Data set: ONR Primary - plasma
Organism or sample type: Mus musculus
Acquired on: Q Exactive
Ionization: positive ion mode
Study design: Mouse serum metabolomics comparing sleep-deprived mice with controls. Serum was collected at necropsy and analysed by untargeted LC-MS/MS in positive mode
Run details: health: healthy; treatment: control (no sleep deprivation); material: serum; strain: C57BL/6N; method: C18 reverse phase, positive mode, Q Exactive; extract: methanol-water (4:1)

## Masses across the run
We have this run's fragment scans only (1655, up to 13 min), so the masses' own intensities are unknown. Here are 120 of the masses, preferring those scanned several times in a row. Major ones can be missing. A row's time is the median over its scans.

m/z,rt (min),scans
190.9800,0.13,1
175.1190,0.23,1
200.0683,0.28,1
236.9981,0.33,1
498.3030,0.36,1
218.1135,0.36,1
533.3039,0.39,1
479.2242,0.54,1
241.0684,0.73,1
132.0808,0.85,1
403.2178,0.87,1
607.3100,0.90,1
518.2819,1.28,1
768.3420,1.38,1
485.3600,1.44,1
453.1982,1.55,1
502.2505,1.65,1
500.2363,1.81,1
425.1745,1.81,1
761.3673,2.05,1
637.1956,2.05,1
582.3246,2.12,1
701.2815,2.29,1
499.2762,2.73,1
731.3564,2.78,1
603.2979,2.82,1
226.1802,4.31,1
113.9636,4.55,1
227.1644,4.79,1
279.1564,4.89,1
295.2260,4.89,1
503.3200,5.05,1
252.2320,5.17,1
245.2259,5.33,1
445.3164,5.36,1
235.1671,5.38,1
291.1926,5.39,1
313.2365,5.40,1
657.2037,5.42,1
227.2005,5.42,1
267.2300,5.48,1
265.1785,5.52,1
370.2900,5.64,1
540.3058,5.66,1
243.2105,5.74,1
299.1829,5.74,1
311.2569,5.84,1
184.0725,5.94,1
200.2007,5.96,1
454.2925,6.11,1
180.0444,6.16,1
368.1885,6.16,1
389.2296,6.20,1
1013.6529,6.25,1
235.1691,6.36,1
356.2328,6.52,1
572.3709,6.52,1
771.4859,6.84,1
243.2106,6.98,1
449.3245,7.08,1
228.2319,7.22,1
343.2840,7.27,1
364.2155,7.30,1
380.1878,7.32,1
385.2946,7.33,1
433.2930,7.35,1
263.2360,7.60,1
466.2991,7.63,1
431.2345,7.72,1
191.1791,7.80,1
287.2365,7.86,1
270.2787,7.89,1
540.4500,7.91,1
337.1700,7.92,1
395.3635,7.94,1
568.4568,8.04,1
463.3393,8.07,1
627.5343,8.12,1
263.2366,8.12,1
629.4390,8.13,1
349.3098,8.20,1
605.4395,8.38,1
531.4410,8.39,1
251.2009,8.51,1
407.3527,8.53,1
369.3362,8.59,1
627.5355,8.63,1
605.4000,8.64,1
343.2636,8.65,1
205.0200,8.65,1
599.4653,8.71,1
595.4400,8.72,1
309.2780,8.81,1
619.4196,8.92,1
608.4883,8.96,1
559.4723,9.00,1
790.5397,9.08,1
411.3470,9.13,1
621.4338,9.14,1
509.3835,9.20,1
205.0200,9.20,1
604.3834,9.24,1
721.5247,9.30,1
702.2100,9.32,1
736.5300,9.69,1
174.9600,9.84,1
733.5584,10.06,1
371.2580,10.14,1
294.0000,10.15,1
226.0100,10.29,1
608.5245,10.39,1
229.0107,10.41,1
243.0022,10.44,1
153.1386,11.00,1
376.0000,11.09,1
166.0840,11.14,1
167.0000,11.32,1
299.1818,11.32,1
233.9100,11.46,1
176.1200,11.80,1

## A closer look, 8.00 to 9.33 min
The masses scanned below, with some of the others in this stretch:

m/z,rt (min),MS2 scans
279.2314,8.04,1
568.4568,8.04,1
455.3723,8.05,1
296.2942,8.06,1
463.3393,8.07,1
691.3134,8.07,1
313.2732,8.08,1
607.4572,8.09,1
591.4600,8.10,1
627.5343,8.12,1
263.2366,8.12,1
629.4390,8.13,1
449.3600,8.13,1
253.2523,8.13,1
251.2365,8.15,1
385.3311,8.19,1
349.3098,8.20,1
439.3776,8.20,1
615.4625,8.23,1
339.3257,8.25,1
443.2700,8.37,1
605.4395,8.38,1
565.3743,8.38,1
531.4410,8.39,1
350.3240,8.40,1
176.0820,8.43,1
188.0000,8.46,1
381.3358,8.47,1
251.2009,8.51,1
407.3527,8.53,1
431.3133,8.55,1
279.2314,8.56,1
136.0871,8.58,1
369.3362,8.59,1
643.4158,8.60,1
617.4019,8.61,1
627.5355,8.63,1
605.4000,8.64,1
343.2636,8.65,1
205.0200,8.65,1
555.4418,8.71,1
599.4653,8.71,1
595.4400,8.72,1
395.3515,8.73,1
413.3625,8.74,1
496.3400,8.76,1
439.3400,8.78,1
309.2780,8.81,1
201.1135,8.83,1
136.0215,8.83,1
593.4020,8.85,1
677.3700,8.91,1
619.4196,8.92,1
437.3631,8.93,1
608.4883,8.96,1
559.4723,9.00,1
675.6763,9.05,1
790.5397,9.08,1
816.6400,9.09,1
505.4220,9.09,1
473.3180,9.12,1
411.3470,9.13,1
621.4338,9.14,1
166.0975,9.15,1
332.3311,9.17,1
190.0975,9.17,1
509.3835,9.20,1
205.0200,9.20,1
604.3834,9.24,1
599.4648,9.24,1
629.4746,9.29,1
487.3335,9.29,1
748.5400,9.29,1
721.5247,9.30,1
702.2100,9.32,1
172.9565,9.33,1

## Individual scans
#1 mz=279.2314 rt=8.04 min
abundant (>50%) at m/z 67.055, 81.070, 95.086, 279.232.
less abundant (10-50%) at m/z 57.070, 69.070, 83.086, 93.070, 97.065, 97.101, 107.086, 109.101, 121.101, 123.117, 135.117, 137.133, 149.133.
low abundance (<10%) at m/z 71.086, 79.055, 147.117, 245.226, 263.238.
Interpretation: The ion is C18H31O2+. Class: Fatty Acyls.
Peak formulas, by exact mass:
57.070 = C4H9+
67.055 = C5H7+
69.070 = C5H9+
71.086 = C5H11+
79.055 = C6H7+
81.070 = C6H9+
83.086 = C6H11+
93.070 = C7H9+
95.086 = C7H11+
97.065 = C6H9O+
97.101 = C7H13+
107.086 = C8H11+
109.101 = C8H13+
121.101 = C9H13+
123.117 = C9H15+
135.117 = C10H15+
137.133 = C10H17+
147.117 = C11H15+
149.133 = C11H17+
279.232 = C18H31O2+ precursor

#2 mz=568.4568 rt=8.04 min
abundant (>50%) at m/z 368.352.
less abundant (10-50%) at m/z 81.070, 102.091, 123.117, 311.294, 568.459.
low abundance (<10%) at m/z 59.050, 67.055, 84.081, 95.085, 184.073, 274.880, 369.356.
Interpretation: The ion is C33H62NO6+. Class: Fatty Acyls.
Peak formulas, by exact mass:
81.070 = C6H9+
95.085 = C7H11+
102.091 = C5H12NO+
123.117 = C9H15+
311.294 = C20H39O2+
368.352 = C23H46NO2+
568.459 = C33H62NO6+ precursor

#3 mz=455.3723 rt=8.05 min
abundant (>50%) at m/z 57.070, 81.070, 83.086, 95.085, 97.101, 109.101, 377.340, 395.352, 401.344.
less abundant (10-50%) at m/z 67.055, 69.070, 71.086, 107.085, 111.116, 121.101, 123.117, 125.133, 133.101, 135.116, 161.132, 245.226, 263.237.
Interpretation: Tentative composition C27H51O5+.
Peak formulas, by exact mass:
57.070 = C4H9+
67.055 = C5H7+
69.070 = C5H9+
71.086 = C5H11+
81.070 = C6H9+
83.086 = C6H11+
95.085 = C7H11+
97.101 = C7H13+
107.085 = C8H11+
109.101 = C8H13+
111.116 = C8H15+
121.101 = C9H13+
123.117 = C9H15+
125.133 = C9H17+
133.101 = C10H13+
135.116 = C10H15+
161.132 = C12H17+
245.226 = C18H29+
263.237 = C18H31O+
377.340 = C25H45O2+
395.352 = C25H47O3+

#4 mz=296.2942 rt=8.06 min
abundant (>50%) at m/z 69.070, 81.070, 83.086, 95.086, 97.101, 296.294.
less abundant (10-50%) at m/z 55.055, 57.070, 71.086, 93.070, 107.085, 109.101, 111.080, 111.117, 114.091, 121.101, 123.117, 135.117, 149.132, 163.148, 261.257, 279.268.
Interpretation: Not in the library, but it fragments like FA 18:1 amide offset by +14.0157 = +CH2. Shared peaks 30, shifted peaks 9. Formula C19H37NO, [M+H]+. Probably one more CH2 (methylated form or homolog); the site is not known.
Peak formulas, by exact mass:
55.055 = C4H7+
57.070 = C4H9+
69.070 = C5H9+
71.086 = C5H11+
81.070 = C6H9+
83.086 = C6H11+
93.070 = C7H9+
95.086 = C7H11+
97.101 = C7H13+
107.085 = C8H11+
109.101 = C8H13+
111.080 = C7H11O+
111.117 = C8H15+
114.091 = C6H12NO+
121.101 = C9H13+
123.117 = C9H15+
135.117 = C10H15+
149.132 = C11H17+
261.257 = C19H33+
279.268 = C19H35O+
296.294 = C19H38NO+ precursor

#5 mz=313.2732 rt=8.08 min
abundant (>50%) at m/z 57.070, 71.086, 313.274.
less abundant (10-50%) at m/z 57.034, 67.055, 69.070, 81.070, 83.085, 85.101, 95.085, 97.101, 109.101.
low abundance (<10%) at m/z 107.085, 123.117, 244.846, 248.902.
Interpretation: The ion is C19H37O3+. Class: Glycerolipids.
Peak formulas, by exact mass:
57.034 = C3H5O+
57.070 = C4H9+
67.055 = C5H7+
69.070 = C5H9+
71.086 = C5H11+
81.070 = C6H9+
83.085 = C6H11+
85.101 = C6H13+
95.085 = C7H11+
97.101 = C7H13+
107.085 = C8H11+
109.101 = C8H13+
123.117 = C9H15+
313.274 = C19H37O3+ precursor

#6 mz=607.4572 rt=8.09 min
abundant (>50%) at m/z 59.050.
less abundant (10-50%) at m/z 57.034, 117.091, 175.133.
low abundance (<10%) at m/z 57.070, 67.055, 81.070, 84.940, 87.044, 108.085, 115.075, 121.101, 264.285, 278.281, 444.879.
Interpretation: Formula candidates: C36H63O7+, score 0.82. Top candidate: [M+H]+ of C36H62O7. Under C36H63O7+: assigned product ions: 175.133 C9H19O3+, 117.091 C6H13O2+, 81.070 C6H9+, 59.050 C3H7O+, 57.034 C3H5O+. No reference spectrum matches.

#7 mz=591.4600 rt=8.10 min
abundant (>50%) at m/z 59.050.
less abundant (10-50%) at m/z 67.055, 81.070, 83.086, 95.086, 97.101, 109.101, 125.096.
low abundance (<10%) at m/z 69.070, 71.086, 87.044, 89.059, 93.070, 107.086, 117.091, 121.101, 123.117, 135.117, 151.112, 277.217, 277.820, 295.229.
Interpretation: Tentative composition C36H63O6+.
Peak formulas, by exact mass:
59.050 = C3H7O+
67.055 = C5H7+
69.070 = C5H9+
71.086 = C5H11+
81.070 = C6H9+
83.086 = C6H11+
87.044 = C4H7O2+
93.070 = C7H9+
95.086 = C7H11+
97.101 = C7H13+
107.086 = C8H11+
109.101 = C8H13+
117.091 = C6H13O2+
121.101 = C9H13+
123.117 = C9H15+
125.096 = C8H13O+
135.117 = C10H15+
151.112 = C10H15O+
277.217 = C18H29O2+

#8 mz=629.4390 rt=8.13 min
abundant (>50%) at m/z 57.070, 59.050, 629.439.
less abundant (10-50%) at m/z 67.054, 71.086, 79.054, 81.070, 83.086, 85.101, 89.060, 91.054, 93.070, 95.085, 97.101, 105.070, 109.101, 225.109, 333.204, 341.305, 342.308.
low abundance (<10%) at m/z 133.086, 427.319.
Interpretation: By mass alone: 109.101 C8H13+, 105.070 C8H9+, 97.101 C7H13+, 95.085 C7H11+, 93.070 C7H9+, 91.054 C7H7+, 89.060 C4H9O2+, 85.101 C6H13+, 83.086 C6H11+, 81.070 C6H9+, 79.054 C6H7+, 71.086 C5H11+, 67.054 C5H7+, 59.050 C3H7O+, 57.070 C4H9+. Commonly read as 91.054 (benzyl or tropylium), 89.060 (polyethylene glycol unit), though other structures fit. No formula scored well. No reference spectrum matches.

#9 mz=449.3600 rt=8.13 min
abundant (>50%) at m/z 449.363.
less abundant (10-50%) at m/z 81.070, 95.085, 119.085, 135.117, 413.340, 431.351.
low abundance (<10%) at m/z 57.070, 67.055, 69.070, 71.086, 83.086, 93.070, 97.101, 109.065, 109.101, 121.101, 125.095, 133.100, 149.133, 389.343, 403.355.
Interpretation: Tentative composition C28H49O4+. A better scan would help confirm this.
Peak formulas, by exact mass:
57.070 = C4H9+
67.055 = C5H7+
69.070 = C5H9+
71.086 = C5H11+
81.070 = C6H9+
83.086 = C6H11+
93.070 = C7H9+
95.085 = C7H11+
97.101 = C7H13+
109.065 = C7H9O+
109.101 = C8H13+
119.085 = C9H11+
121.101 = C9H13+
133.100 = C10H13+
135.117 = C10H15+
149.133 = C11H17+
389.343 = C26H45O2+
403.355 = C27H47O2+
431.351 = C28H47O3+
449.363 = C28H49O4+ precursor

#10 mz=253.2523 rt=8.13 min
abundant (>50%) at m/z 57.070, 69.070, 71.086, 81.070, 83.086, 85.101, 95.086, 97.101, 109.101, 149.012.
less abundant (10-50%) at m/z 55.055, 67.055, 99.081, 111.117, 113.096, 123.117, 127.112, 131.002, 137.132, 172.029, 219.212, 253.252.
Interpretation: Level 3: related to the [M+H-H2O]+ ion of stearic acid, CCCCCCCCCCCCCCCCCC(=O)O, with -CH2 (-14.0157 Da). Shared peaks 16, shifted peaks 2. That gives C17H33O+. The formula is firmer than the structure.
Peak formulas, by exact mass:
55.055 = C4H7+
57.070 = C4H9+
67.055 = C5H7+
69.070 = C5H9+
71.086 = C5H11+
81.070 = C6H9+
83.086 = C6H11+
85.101 = C6H13+
95.086 = C7H11+
97.101 = C7H13+
99.081 = C6H11O+
109.101 = C8H13+
111.117 = C8H15+
123.117 = C9H15+
137.132 = C10H17+
253.252 = C17H33O+ precursor

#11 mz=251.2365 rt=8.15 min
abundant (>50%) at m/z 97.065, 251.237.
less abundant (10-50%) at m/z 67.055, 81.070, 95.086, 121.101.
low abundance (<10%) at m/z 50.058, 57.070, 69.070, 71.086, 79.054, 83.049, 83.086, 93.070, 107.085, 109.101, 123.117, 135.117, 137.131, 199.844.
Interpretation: The ion is C17H31O+.
Peak formulas, by exact mass:
57.070 = C4H9+
67.055 = C5H7+
69.070 = C5H9+
79.054 = C6H7+
81.070 = C6H9+
83.049 = C5H7O+
83.086 = C6H11+
95.086 = C7H11+
97.065 = C6H9O+
107.085 = C8H11+
109.101 = C8H13+
121.101 = C9H13+
123.117 = C9H15+
135.117 = C10H15+
251.237 = C17H31O+ precursor

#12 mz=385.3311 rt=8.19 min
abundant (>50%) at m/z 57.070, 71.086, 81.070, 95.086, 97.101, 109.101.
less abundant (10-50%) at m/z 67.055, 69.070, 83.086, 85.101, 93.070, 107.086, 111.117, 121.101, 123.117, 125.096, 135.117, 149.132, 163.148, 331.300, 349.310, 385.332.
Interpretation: Likely formula C23H44O4 ([M+H]+, ion C23H45O4+). Class: Fatty Acyls.
Possible structures for C23H44O4 [M+H]+ (probability):
0.07 Tricosanedioic acid, O=C(O)CCCCCCCCCCCCCCCCCCCCCC(=O)O
0.93 other
Peak formulas, by exact mass:
57.070 = C4H9+
67.055 = C5H7+
69.070 = C5H9+
71.086 = C5H11+
81.070 = C6H9+
83.086 = C6H11+
85.101 = C6H13+
93.070 = C7H9+
95.086 = C7H11+
97.101 = C7H13+
107.086 = C8H11+
109.101 = C8H13+
111.117 = C8H15+
121.101 = C9H13+
123.117 = C9H15+
125.096 = C8H13O+
135.117 = C10H15+
149.132 = C11H17+
163.148 = C12H19+
331.300 = C23H39O+
349.310 = C23H41O2+
385.332 = C23H45O4+ precursor

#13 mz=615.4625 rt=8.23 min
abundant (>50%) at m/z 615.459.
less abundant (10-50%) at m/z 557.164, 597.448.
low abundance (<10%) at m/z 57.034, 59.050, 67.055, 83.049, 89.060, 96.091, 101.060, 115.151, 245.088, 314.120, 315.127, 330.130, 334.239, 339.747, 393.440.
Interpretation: Tentative composition C38H63O6+.

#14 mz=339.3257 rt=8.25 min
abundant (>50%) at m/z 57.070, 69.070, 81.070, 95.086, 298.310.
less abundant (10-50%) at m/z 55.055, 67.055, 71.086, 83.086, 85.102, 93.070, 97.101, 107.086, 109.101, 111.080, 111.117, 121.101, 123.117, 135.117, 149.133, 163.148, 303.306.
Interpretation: The ion is C22H43O2+. Class: Fatty Acyls.
Peak formulas, by exact mass:
55.055 = C4H7+
57.070 = C4H9+
67.055 = C5H7+
69.070 = C5H9+
71.086 = C5H11+
81.070 = C6H9+
83.086 = C6H11+
85.102 = C6H13+
93.070 = C7H9+
95.086 = C7H11+
97.101 = C7H13+
107.086 = C8H11+
109.101 = C8H13+
111.080 = C7H11O+
111.117 = C8H15+
121.101 = C9H13+
123.117 = C9H15+
135.117 = C10H15+
149.133 = C11H17+
163.148 = C12H19+
303.306 = C22H39+

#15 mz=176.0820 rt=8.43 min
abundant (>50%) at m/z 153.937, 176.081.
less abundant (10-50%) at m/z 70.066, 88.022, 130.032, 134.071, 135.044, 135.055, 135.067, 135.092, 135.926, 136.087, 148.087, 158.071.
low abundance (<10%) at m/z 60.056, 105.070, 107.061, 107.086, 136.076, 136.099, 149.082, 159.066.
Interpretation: Tentative composition C9H10N3O+.

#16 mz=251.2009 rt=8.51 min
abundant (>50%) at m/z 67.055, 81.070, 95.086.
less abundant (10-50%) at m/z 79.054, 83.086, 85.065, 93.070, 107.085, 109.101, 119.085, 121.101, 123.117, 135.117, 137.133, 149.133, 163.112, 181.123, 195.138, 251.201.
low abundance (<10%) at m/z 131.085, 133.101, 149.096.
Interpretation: The ion is C16H27O2+. Class: Fatty Acyls.
Peak formulas, by exact mass:
67.055 = C5H7+
79.054 = C6H7+
81.070 = C6H9+
83.086 = C6H11+
85.065 = C5H9O+
93.070 = C7H9+
95.086 = C7H11+
107.085 = C8H11+
109.101 = C8H13+
119.085 = C9H11+
121.101 = C9H13+
123.117 = C9H15+
131.085 = C10H11+
133.101 = C10H13+
135.117 = C10H15+
137.133 = C10H17+
149.096 = C10H13O+
149.133 = C11H17+
163.112 = C11H15O+
181.123 = C11H17O2+
195.138 = C12H19O2+
251.201 = C16H27O2+ precursor

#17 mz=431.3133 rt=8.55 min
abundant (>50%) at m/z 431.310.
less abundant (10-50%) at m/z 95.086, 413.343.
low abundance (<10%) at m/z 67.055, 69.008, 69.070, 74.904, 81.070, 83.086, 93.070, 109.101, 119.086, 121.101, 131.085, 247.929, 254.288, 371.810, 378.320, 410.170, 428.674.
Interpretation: By mass alone: 121.101 C9H13+, 119.086 C9H11+, 109.101 C8H13+, 95.086 C7H11+, 93.070 C7H9+, 83.086 C6H11+, 81.070 C6H9+, 69.070 C5H9+, 69.008 C2HN2O+, 67.055 C5H7+. No formula scored well. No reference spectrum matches.

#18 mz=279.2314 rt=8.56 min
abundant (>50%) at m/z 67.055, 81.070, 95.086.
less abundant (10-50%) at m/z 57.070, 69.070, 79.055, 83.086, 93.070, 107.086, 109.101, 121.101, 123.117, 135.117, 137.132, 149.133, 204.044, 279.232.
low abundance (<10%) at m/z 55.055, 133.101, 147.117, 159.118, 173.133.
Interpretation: The ion is C18H31O2+. Class: Fatty Acyls.
Peak formulas, by exact mass:
55.055 = C4H7+
57.070 = C4H9+
67.055 = C5H7+
69.070 = C5H9+
79.055 = C6H7+
81.070 = C6H9+
83.086 = C6H11+
93.070 = C7H9+
95.086 = C7H11+
107.086 = C8H11+
109.101 = C8H13+
121.101 = C9H13+
123.117 = C9H15+
133.101 = C10H13+
135.117 = C10H15+
137.132 = C10H17+
147.117 = C11H15+
149.133 = C11H17+
279.232 = C18H31O2+ precursor

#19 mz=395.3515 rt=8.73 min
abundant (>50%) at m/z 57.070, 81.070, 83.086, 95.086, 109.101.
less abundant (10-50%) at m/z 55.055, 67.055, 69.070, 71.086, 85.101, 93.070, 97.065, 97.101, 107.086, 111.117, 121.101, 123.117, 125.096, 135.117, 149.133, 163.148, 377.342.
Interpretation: Tentatively the lipid MG 22:1 (C25H48O4, [M+H-H2O]+).
Peak formulas, by exact mass:
55.055 = C4H7+
57.070 = C4H9+
67.055 = C5H7+
69.070 = C5H9+
71.086 = C5H11+
81.070 = C6H9+
83.086 = C6H11+
85.101 = C6H13+
93.070 = C7H9+
95.086 = C7H11+
97.065 = C6H9O+
97.101 = C7H13+
107.086 = C8H11+
109.101 = C8H13+
111.117 = C8H15+
121.101 = C9H13+
123.117 = C9H15+
125.096 = C8H13O+
135.117 = C10H15+
149.133 = C11H17+
163.148 = C12H19+
377.342 = C25H45O2+

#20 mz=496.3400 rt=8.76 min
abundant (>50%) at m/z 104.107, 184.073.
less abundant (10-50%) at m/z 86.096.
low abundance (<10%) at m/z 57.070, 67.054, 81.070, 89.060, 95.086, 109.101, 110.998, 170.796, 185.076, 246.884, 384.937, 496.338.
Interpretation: Fragments are those of a lysophosphatidylcholine. Mass fits LPC 16:0, C24H50NO7P, as [M+H]+.
Peak formulas, by exact mass:
57.070 = C4H9+
67.054 = C5H7+
81.070 = C6H9+
86.096 = C5H12N+
95.086 = C7H11+
104.107 = C5H14NO+
109.101 = C8H13+
184.073 = C5H15NO4P+
496.338 = C24H51NO7P+ precursor

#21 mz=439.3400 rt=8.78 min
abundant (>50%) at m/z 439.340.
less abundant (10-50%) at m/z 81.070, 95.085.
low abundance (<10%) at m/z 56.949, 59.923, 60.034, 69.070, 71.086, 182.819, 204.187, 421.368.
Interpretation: By mass alone: 95.085 C7H11+, 81.070 C6H9+, 71.086 C5H11+, 69.070 C5H9+. Formula candidates: C26H47O5+, score 0.19. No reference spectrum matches.

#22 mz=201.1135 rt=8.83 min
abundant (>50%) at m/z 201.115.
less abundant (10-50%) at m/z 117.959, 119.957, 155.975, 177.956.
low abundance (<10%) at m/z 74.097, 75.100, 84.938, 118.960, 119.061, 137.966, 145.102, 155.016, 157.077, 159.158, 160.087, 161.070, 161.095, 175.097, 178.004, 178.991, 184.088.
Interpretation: Likely inorganic or metal-containing ion. A better scan would help confirm this.

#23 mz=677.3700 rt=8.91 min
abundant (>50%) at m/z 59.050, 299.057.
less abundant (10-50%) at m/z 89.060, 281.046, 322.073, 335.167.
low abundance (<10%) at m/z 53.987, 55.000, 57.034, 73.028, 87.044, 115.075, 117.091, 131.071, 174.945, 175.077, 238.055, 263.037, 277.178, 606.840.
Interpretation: By mass alone: 117.091 C6H13O2+, 115.075 C6H11O2+, 89.060 C4H9O2+, 87.044 C4H7O2+, 59.050 C3H7O+, 57.034 C3H5O+. No formula scored well. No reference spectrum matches.

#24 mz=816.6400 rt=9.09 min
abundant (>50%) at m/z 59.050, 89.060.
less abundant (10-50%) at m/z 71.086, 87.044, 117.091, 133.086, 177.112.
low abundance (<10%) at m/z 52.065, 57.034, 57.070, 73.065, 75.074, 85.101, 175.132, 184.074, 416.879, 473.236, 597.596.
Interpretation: Likely formula C42H86O13 ([M+NH4]+, ion C42H90NO13+).
Possible structures for C42H86O13 [M+NH4]+ (probability):
0.17 CCCCCCCCCCCCCCCCCCOCCOCCOCCOCCOCCOCCOCCOCCOCCOCCOCCOCCO
0.83 other
Peak formulas, by exact mass:
57.034 = C3H5O+
57.070 = C4H9+
59.050 = C3H7O+
71.086 = C5H11+
73.065 = C4H9O+
85.101 = C6H13+
87.044 = C4H7O2+
89.060 = C4H9O2+
117.091 = C6H13O2+
133.086 = C6H13O3+
175.132 = C9H19O3+
177.112 = C8H17O4+

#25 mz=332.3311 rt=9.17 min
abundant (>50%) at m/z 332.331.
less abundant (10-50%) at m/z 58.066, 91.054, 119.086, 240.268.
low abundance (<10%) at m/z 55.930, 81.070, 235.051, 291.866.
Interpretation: The ion is C23H42N+. Class: Benzene and substituted derivatives.
Peak formulas, by exact mass:
58.066 = C3H8N+
81.070 = C6H9+
91.054 = C7H7+
119.086 = C9H11+
240.268 = C16H34N+
332.331 = C23H42N+ precursor

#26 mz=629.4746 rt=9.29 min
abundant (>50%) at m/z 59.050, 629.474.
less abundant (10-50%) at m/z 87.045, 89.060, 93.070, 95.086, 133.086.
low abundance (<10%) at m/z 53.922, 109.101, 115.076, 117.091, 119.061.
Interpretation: By mass alone: 133.086 C6H13O3+, 117.091 C6H13O2+, 115.076 C6H11O2+, 109.101 C8H13+, 95.086 C7H11+, 93.070 C7H9+, 89.060 C4H9O2+, 87.045 C4H7O2+, 59.050 C3H7O+. No formula scored well. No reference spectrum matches.

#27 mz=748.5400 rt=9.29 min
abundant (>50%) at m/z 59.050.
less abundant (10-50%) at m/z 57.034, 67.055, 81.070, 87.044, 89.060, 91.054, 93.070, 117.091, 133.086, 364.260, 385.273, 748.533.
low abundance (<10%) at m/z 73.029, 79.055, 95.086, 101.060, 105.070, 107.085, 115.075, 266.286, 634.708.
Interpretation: By mass alone: 133.086 C6H13O3+, 117.091 C6H13O2+, 115.075 C6H11O2+, 107.085 C8H11+, 105.070 C8H9+, 101.060 C5H9O2+, 95.086 C7H11+, 93.070 C7H9+, 91.054 C7H7+, 89.060 C4H9O2+, 87.044 C4H7O2+, 81.070 C6H9+, 79.055 C6H7+, 73.029 C3H5O2+, 67.055 C5H7+, 59.050 C3H7O+, 57.034 C3H5O+. Commonly read as 89.060 (polyethylene glycol unit), though other structures fit. No formula scored well. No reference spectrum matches.

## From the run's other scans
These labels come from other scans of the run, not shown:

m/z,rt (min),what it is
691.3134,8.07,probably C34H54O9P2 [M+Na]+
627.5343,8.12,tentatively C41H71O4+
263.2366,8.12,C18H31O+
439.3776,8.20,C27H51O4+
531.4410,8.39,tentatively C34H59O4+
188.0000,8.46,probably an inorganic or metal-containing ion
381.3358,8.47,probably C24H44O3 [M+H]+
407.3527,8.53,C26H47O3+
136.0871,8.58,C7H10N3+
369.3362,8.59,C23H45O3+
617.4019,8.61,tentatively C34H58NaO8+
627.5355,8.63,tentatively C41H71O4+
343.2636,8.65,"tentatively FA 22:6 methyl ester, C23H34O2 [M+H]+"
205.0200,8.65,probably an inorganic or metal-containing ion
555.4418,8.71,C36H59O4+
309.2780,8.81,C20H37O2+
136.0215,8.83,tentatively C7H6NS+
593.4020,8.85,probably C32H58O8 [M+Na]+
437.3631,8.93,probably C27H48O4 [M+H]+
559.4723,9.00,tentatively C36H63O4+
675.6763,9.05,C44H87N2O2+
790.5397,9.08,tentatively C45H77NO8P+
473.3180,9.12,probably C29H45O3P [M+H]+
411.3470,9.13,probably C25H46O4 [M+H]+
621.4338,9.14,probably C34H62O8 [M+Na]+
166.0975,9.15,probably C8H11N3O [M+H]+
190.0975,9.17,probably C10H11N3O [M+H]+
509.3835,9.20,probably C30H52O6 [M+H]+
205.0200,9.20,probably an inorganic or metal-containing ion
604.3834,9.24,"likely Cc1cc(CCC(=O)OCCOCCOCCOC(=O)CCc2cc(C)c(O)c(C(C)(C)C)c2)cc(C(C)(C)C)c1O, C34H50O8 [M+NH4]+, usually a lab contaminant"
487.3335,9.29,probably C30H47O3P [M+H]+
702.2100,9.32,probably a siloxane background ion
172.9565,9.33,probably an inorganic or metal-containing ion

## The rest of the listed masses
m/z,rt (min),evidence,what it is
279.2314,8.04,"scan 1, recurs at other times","C18H31O2+ (perhaps background, or a peak's tail)"
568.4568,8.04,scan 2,C33H62NO6+
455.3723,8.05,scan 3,tentatively C27H51O5+
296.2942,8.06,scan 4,probably C19H37NO [M+H]+
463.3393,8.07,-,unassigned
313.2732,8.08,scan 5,C19H37O3+
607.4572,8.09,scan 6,unassigned
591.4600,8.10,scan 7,tentatively C36H63O6+
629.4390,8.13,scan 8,unassigned
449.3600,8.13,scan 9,tentatively C28H49O4+
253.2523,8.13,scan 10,C17H33O+
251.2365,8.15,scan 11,C17H31O+
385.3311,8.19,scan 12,probably C23H44O4 [M+H]+
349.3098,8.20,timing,probably [M+H-2H2O]+ of the molecule that gives 385.3311 (C23H44O4)
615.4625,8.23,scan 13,tentatively C38H63O6+
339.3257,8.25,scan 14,C22H43O2+
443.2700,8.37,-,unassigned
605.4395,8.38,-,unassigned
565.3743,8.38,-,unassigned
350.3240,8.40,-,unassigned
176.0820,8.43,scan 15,tentatively C9H10N3O+
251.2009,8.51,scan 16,C16H27O2+
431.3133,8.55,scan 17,unassigned
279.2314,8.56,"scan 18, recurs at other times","C18H31O2+ (perhaps background, or a peak's tail)"
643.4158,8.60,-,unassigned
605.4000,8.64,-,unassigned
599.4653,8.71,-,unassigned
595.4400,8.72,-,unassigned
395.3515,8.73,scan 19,"tentatively MG 22:1, C25H48O4 [M+H-H2O]+"
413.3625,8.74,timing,probably [M+H]+ of the molecule that gives 395.3515 (tentatively MG 22:1)
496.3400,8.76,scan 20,"LPC 16:0, C24H50NO7P [M+H]+"
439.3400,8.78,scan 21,unassigned
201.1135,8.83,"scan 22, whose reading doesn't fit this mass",unassigned
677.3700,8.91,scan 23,unassigned
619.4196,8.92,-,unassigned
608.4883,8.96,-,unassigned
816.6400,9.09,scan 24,probably C42H86O13 [M+NH4]+
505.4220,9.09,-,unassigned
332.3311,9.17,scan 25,C23H42N+
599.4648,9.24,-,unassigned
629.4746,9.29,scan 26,unassigned
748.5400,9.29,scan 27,unassigned
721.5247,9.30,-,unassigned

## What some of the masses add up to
- At 8.19 min, 2 masses probably come from one molecule, C23H44O4: 385.3311 [M+H]+ and 349.3098 [M+H-2H2O]+.
- At 8.73 min, 2 masses probably come from one molecule, tentatively MG 22:1 (C25H48O4): 395.3515 [M+H-H2O]+ and 413.3625 [M+H]+.